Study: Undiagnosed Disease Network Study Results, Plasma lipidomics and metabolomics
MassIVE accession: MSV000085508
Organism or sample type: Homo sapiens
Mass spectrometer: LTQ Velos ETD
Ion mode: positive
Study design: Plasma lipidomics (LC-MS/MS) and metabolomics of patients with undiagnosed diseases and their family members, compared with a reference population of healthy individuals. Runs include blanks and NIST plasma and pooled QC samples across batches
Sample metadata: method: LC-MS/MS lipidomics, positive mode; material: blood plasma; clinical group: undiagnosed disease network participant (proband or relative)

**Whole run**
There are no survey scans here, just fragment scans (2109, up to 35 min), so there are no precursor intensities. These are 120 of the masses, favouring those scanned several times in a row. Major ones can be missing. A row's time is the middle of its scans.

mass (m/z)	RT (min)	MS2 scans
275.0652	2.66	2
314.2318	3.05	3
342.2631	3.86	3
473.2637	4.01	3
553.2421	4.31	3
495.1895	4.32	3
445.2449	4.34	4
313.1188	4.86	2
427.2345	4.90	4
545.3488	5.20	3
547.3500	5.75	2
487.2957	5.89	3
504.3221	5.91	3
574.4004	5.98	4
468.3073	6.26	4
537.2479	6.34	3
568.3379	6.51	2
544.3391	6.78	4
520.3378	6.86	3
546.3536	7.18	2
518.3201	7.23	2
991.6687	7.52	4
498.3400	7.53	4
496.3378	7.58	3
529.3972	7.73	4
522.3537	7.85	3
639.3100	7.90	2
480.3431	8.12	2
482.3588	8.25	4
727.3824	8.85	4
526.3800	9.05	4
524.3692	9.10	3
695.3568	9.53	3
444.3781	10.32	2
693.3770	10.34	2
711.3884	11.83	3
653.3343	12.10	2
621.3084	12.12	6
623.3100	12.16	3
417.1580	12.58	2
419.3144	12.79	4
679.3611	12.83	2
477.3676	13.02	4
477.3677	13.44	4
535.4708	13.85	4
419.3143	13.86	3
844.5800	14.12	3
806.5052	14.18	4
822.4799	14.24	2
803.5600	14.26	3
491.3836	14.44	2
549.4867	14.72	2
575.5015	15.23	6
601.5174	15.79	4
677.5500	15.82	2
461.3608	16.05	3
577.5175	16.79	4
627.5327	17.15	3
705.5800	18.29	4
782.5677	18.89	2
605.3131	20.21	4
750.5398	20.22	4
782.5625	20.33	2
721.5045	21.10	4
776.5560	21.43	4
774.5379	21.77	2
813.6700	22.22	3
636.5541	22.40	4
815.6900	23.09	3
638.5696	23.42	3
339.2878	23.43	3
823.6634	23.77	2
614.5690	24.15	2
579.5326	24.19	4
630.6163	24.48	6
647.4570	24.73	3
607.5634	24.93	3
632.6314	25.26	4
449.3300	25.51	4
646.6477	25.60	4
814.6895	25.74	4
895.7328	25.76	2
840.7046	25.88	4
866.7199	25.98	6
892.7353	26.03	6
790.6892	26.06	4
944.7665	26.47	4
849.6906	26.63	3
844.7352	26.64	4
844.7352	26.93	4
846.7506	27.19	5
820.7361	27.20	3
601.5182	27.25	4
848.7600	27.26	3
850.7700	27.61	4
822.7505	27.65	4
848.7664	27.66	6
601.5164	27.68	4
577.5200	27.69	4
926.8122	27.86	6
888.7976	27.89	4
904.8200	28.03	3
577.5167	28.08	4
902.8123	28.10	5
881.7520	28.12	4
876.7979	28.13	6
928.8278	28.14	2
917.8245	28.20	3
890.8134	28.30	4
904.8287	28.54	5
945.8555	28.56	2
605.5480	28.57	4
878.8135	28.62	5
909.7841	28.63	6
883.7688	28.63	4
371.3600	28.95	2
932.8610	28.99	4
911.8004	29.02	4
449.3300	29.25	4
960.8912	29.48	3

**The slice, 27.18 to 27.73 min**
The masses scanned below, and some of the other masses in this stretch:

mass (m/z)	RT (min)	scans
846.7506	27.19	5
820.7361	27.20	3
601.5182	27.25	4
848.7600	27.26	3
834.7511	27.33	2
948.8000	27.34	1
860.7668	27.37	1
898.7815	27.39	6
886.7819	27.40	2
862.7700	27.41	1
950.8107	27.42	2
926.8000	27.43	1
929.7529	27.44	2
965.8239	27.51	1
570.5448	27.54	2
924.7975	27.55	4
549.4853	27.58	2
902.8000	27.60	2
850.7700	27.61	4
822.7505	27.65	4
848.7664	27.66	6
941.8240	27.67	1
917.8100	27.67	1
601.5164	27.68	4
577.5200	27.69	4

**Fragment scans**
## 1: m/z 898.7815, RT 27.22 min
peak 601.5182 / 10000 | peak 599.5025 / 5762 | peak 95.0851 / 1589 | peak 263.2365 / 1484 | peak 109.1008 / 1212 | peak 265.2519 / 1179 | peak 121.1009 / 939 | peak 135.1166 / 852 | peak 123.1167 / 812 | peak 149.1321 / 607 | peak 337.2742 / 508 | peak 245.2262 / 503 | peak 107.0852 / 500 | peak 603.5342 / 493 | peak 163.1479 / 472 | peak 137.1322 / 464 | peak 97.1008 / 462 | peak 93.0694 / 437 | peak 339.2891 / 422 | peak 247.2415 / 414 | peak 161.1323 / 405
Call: Lipid: TG 54:5 (C57H100O6, [M+NH4]+).
Assigned peaks:
m/z 93.0694 C7H9+
m/z 95.0851 C7H11+
m/z 97.1008 C7H13+
m/z 107.0852 C8H11+
m/z 109.1008 C8H13+
m/z 121.1009 C9H13+
m/z 123.1167 C9H15+
m/z 135.1166 C10H15+
m/z 137.1322 C10H17+
m/z 149.1321 C11H17+
m/z 161.1323 C12H17+
m/z 163.1479 C12H19+
m/z 245.2262 C18H29+
m/z 247.2415 C18H31+
m/z 263.2365 C18H31O+
m/z 265.2519 C18H33O+
m/z 337.2742 C21H37O3+
m/z 339.2891 C21H39O3+
m/z 599.5025 C39H67O4+
m/z 601.5182 C39H69O4+
m/z 603.5342 C39H71O4+

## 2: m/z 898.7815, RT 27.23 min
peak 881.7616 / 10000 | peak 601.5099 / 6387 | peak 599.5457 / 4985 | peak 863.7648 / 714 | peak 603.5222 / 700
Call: Ion formula C57H104NO6+; adduct and structure open.

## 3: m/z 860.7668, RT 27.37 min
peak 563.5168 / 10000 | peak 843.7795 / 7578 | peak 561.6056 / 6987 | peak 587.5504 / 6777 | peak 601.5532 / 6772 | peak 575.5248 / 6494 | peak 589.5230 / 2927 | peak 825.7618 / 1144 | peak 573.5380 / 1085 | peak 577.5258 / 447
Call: Ion formula C54H102NO6+; adduct and structure open. This scan alone may not settle the call.

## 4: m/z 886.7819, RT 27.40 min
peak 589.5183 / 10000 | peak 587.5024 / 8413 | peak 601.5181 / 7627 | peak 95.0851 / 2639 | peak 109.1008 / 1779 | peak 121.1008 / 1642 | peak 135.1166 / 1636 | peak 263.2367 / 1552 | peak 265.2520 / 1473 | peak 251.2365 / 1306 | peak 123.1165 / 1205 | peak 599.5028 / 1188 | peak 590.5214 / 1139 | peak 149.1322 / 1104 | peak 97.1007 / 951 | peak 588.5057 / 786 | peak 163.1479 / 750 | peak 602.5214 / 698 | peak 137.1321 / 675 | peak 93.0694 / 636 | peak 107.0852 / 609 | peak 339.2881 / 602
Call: Lipid: TG 53:4 (C56H100O6, [M+NH4]+).
Assigned peaks:
m/z 93.0694 C7H9+
m/z 95.0851 C7H11+
m/z 97.1007 C7H13+
m/z 107.0852 C8H11+
m/z 109.1008 C8H13+
m/z 121.1008 C9H13+
m/z 123.1165 C9H15+
m/z 135.1166 C10H15+
m/z 137.1321 C10H17+
m/z 149.1322 C11H17+
m/z 163.1479 C12H19+
m/z 251.2365 C17H31O+
m/z 263.2367 C18H31O+
m/z 265.2520 C18H33O+
m/z 339.2881 C21H39O3+
m/z 587.5024 C38H67O4+
m/z 589.5183 C38H69O4+
m/z 599.5028 C39H67O4+
m/z 601.5181 C39H69O4+

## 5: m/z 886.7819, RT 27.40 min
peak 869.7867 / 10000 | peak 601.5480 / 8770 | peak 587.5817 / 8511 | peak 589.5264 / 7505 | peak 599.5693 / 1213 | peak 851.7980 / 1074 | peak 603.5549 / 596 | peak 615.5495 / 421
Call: Ion formula probably C56H104NO6+.

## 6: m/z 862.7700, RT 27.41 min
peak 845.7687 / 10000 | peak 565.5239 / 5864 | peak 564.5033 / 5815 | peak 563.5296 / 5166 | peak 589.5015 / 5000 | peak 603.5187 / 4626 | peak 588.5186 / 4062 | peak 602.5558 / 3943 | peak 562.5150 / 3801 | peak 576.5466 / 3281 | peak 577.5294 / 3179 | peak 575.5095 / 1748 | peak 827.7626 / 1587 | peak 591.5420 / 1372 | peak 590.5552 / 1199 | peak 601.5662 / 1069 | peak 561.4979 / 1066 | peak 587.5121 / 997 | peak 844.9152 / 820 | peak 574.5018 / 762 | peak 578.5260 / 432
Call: Ion formula probably C54H102NO6+. What was isolated is the M+2 isotope of that ion.

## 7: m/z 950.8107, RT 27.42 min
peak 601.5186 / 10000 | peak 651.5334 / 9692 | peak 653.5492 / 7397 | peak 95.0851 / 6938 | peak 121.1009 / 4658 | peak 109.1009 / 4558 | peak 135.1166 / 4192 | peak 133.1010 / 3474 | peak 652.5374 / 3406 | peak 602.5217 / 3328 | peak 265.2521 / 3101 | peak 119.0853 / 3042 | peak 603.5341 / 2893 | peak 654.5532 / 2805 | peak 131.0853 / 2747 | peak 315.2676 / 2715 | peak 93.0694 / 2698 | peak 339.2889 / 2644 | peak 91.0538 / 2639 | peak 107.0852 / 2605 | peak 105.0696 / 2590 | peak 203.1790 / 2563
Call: [M+NH4]+ of TG 58:7, C61H104O6 (rule-based lipid annotation). Sum composition; the individual chains are not resolved.
Assigned peaks:
m/z 91.0538 C7H7+
m/z 93.0694 C7H9+
m/z 95.0851 C7H11+
m/z 105.0696 C8H9+
m/z 107.0852 C8H11+
m/z 109.1009 C8H13+
m/z 119.0853 C9H11+
m/z 121.1009 C9H13+
m/z 131.0853 C10H11+
m/z 133.1010 C10H13+
m/z 135.1166 C10H15+
m/z 203.1790 C15H23+
m/z 265.2521 C18H33O+
m/z 315.2676 C22H35O+
m/z 339.2889 C21H39O3+
m/z 601.5186 C39H69O4+
m/z 603.5341 C39H71O4+
m/z 651.5334 C43H71O4+
m/z 653.5492 C43H73O4+

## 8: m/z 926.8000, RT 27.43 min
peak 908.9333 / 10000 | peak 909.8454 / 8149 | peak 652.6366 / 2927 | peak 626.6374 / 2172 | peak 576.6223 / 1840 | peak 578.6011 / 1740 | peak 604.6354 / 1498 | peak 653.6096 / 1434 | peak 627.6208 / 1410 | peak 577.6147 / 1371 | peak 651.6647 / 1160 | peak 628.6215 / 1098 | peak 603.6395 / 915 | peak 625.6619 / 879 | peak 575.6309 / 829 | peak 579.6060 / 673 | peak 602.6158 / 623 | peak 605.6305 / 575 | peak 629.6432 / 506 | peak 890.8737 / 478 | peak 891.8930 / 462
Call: Ion formula probably C59H106NO6+. What was isolated is the M+2 isotope of that ion.

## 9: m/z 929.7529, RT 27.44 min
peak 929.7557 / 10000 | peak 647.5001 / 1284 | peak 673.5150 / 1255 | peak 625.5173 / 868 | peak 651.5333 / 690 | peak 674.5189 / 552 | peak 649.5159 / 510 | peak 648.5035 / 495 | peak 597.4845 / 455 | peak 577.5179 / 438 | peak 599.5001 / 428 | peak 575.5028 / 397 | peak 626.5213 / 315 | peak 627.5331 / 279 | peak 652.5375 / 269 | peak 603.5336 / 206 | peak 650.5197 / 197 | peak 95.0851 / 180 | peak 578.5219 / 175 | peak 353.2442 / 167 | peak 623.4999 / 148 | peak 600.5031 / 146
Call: Ion formula probably C59H102NaO6+.
Assigned peaks:
m/z 95.0851 C7H11+
m/z 353.2442 C22H34NaO2+
m/z 575.5028 C37H67O4+
m/z 577.5179 C37H69O4+
m/z 603.5336 C39H71O4+
m/z 673.5150 C43H70NaO4+
m/z 929.7557 precursor

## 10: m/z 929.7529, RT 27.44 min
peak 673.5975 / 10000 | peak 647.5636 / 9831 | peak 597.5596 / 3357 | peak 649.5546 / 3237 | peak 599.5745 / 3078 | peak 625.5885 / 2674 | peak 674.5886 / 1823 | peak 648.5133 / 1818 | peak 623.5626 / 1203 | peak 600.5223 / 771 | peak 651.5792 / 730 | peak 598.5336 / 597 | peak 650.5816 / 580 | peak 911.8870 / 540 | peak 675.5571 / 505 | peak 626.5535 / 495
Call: Ion formula C59H102NaO6+; adduct and structure open. This scan alone may not settle the call.

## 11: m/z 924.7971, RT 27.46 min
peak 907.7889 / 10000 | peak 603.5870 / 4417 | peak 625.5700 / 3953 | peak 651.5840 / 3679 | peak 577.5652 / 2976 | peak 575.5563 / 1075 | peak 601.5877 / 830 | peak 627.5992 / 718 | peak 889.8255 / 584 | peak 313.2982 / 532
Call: Ion formula C59H106NO6+; adduct and structure open. This scan alone may not settle the call.

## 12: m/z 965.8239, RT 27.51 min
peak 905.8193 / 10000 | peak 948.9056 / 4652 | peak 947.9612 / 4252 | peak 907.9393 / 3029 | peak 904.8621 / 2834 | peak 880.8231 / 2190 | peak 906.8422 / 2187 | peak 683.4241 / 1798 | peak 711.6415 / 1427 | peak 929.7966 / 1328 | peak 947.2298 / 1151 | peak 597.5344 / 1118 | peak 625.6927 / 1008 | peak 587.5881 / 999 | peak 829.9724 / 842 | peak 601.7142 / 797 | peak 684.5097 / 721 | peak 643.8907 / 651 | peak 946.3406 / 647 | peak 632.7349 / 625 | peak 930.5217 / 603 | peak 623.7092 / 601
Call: Ion formula probably C61H109N2O6+. This ion alone may not settle the call.

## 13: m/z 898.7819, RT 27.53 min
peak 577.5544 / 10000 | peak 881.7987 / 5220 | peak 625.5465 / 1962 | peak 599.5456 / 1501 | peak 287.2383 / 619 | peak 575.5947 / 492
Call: Ion formula probably C57H104NO6+.
Assigned peaks:
m/z 577.5544 C38H73O3+

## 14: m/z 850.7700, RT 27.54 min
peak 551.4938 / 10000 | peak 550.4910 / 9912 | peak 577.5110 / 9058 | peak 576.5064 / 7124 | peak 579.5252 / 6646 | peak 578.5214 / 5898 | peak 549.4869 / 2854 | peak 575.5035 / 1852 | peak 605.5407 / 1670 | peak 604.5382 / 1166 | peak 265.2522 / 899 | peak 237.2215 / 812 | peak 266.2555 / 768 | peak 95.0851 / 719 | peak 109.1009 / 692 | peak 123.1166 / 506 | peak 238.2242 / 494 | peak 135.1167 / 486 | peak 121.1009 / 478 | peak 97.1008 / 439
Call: Ion formula probably C53H102NO6+. What was isolated is the M+2 isotope of that ion.

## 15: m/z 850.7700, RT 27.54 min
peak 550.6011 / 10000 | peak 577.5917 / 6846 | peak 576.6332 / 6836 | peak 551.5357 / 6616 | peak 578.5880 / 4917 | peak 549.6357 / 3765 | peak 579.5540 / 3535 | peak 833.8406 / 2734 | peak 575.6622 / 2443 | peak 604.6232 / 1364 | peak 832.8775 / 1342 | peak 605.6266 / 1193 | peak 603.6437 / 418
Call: Ion formula probably C53H102NO6+. What was isolated is the M+2 isotope of that ion.

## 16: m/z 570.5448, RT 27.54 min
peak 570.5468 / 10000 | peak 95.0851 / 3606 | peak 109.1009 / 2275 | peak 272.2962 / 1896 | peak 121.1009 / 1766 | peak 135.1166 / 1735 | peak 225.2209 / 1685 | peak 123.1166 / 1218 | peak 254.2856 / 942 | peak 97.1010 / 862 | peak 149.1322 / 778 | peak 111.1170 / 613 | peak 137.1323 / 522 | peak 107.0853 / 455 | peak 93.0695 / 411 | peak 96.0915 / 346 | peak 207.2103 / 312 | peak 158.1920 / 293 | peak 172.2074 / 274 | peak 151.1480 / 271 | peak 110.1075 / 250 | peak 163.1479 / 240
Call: Ion formula probably C35H72NO4+. This scan alone may not settle the call.
Assigned peaks:
m/z 93.0695 C7H9+
m/z 95.0851 C7H11+
m/z 97.1010 C7H13+
m/z 107.0853 C8H11+
m/z 109.1009 C8H13+
m/z 111.1170 C8H15+
m/z 121.1009 C9H13+
m/z 123.1166 C9H15+
m/z 135.1166 C10H15+
m/z 137.1323 C10H17+
m/z 149.1322 C11H17+
m/z 151.1480 C11H19+
m/z 163.1479 C12H19+
m/z 207.2103 C15H27+
m/z 225.2209 C15H29O+
m/z 570.5468 precursor

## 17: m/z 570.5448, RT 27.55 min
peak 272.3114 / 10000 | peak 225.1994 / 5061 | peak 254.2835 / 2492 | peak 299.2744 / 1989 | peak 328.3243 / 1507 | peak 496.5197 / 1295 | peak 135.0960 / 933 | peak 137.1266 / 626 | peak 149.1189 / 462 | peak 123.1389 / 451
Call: Ion formula probably C35H72NO4+. This scan alone may not settle the call.

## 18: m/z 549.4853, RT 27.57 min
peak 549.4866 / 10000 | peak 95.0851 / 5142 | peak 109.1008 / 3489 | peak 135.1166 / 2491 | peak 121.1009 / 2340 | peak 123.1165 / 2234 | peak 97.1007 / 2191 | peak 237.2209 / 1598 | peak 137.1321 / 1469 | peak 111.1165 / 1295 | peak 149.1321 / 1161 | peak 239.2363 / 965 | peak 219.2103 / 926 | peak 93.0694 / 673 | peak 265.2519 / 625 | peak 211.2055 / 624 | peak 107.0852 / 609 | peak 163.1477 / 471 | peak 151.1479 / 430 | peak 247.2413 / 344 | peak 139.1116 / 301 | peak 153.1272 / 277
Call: Ion formula C35H65O4+; adduct and structure open. Likely class: Glycerolipids.
Assigned peaks:
m/z 93.0694 C7H9+
m/z 95.0851 C7H11+
m/z 97.1007 C7H13+
m/z 107.0852 C8H11+
m/z 109.1008 C8H13+
m/z 111.1165 C8H15+
m/z 121.1009 C9H13+
m/z 123.1165 C9H15+
m/z 135.1166 C10H15+
m/z 137.1321 C10H17+
m/z 139.1116 C9H15O+
m/z 149.1321 C11H17+
m/z 151.1479 C11H19+
m/z 153.1272 C10H17O+
m/z 163.1477 C12H19+
m/z 211.2055 C14H27O+
m/z 219.2103 C16H27+
m/z 237.2209 C16H29O+
m/z 239.2363 C16H31O+
m/z 247.2413 C18H31+
m/z 265.2519 C18H33O+
m/z 549.4866 precursor

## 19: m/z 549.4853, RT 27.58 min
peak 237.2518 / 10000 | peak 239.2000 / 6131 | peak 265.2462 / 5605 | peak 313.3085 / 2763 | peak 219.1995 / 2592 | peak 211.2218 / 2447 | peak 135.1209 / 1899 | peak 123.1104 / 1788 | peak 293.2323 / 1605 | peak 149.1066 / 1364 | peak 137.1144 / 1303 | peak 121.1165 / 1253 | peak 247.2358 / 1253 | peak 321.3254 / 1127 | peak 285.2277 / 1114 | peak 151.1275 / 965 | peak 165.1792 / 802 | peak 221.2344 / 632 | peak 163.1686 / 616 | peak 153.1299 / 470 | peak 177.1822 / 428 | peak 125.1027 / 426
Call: Ion formula probably C35H65O4+.

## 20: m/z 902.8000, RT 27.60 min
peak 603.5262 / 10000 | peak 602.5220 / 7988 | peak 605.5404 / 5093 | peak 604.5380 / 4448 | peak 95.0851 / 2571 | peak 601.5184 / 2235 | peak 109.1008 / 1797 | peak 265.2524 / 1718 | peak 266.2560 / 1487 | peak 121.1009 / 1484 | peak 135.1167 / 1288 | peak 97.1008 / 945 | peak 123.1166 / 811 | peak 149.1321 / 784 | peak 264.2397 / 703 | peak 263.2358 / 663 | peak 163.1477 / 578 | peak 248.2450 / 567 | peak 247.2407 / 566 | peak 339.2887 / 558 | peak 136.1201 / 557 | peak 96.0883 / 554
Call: Low-mass fragments fit 163.1477 C12H19+, 149.1321 C11H17+, 135.1167 C10H15+, 123.1166 C9H15+, 121.1009 C9H13+, 109.1008 C8H13+, 97.1008 C7H13+, 95.0851 C7H11+.

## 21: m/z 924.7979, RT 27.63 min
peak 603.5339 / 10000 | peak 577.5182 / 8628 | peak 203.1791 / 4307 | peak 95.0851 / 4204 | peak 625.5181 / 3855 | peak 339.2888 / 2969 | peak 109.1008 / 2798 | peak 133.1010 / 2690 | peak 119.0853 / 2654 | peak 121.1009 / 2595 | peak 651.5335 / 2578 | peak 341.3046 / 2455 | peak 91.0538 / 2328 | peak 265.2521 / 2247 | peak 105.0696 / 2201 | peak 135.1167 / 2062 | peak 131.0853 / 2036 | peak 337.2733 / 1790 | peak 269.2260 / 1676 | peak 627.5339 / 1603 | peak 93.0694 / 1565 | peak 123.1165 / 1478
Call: Lipid: TG 56:6 (C59H102O6, [M+NH4]+).
Assigned peaks:
m/z 91.0538 C7H7+
m/z 93.0694 C7H9+
m/z 95.0851 C7H11+
m/z 105.0696 C8H9+
m/z 109.1008 C8H13+
m/z 119.0853 C9H11+
m/z 121.1009 C9H13+
m/z 123.1165 C9H15+
m/z 131.0853 C10H11+
m/z 133.1010 C10H13+
m/z 135.1167 C10H15+
m/z 203.1791 C15H23+
m/z 265.2521 C18H33O+
m/z 269.2260 C20H29+
m/z 337.2733 C21H37O3+
m/z 339.2888 C21H39O3+
m/z 341.3046 C21H41O3+
m/z 577.5182 C37H69O4+
m/z 603.5339 C39H71O4+
m/z 625.5181 C41H69O4+
m/z 627.5339 C41H71O4+
m/z 651.5335 C43H71O4+

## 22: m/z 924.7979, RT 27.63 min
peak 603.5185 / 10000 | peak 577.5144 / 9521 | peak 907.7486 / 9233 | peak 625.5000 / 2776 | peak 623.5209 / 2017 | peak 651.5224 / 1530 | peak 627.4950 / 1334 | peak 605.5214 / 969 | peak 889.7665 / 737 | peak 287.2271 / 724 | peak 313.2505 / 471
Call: Ion formula probably C59H106NO6+.

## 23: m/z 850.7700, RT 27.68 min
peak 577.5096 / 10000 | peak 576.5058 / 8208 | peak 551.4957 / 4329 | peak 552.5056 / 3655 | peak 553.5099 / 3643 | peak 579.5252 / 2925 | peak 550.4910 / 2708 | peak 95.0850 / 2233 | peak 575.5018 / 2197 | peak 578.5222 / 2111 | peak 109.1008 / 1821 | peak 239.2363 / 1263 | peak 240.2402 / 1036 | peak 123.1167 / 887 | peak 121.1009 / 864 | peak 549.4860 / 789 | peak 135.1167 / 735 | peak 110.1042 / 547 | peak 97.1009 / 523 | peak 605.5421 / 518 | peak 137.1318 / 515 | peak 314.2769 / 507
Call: Ion formula probably C53H102NO6+. What was isolated is the M+2 isotope of that ion.

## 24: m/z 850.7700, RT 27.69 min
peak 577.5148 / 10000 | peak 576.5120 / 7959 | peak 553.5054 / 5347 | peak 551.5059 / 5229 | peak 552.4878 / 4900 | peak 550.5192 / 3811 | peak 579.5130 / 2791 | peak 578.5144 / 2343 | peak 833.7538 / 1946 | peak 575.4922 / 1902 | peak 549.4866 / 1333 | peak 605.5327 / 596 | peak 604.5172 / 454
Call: Ion formula probably C53H102NO6+. What was isolated is the M+2 isotope of that ion.

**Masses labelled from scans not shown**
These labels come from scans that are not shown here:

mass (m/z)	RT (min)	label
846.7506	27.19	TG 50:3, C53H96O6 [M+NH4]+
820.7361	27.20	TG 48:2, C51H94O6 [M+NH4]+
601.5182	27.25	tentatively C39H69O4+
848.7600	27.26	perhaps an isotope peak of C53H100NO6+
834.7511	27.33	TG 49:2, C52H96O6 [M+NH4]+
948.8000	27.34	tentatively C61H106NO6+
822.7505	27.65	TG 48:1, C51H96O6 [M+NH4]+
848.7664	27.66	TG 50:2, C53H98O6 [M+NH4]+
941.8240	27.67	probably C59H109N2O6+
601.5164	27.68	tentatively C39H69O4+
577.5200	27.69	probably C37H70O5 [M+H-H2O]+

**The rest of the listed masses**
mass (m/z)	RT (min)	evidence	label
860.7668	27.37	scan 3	probably C54H102NO6+
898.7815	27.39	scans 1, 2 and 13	TG 54:5, C57H100O6 [M+NH4]+
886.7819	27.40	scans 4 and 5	TG 53:4, C56H100O6 [M+NH4]+
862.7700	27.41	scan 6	perhaps an isotope peak of C54H102NO6+
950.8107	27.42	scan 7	TG 58:7, C61H104O6 [M+NH4]+
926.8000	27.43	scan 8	perhaps an isotope peak of C59H106NO6+
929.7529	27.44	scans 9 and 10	tentatively C59H102NaO6+
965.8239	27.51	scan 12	tentatively C61H109N2O6+
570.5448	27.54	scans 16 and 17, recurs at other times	tentatively C35H72NO4+ (perhaps background, or a peak's tail)
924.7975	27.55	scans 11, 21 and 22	TG 56:6, C59H102O6 [M+NH4]+
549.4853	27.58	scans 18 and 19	C35H65O4+
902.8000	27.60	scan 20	unassigned
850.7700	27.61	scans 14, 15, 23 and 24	perhaps an isotope peak of C53H102NO6+
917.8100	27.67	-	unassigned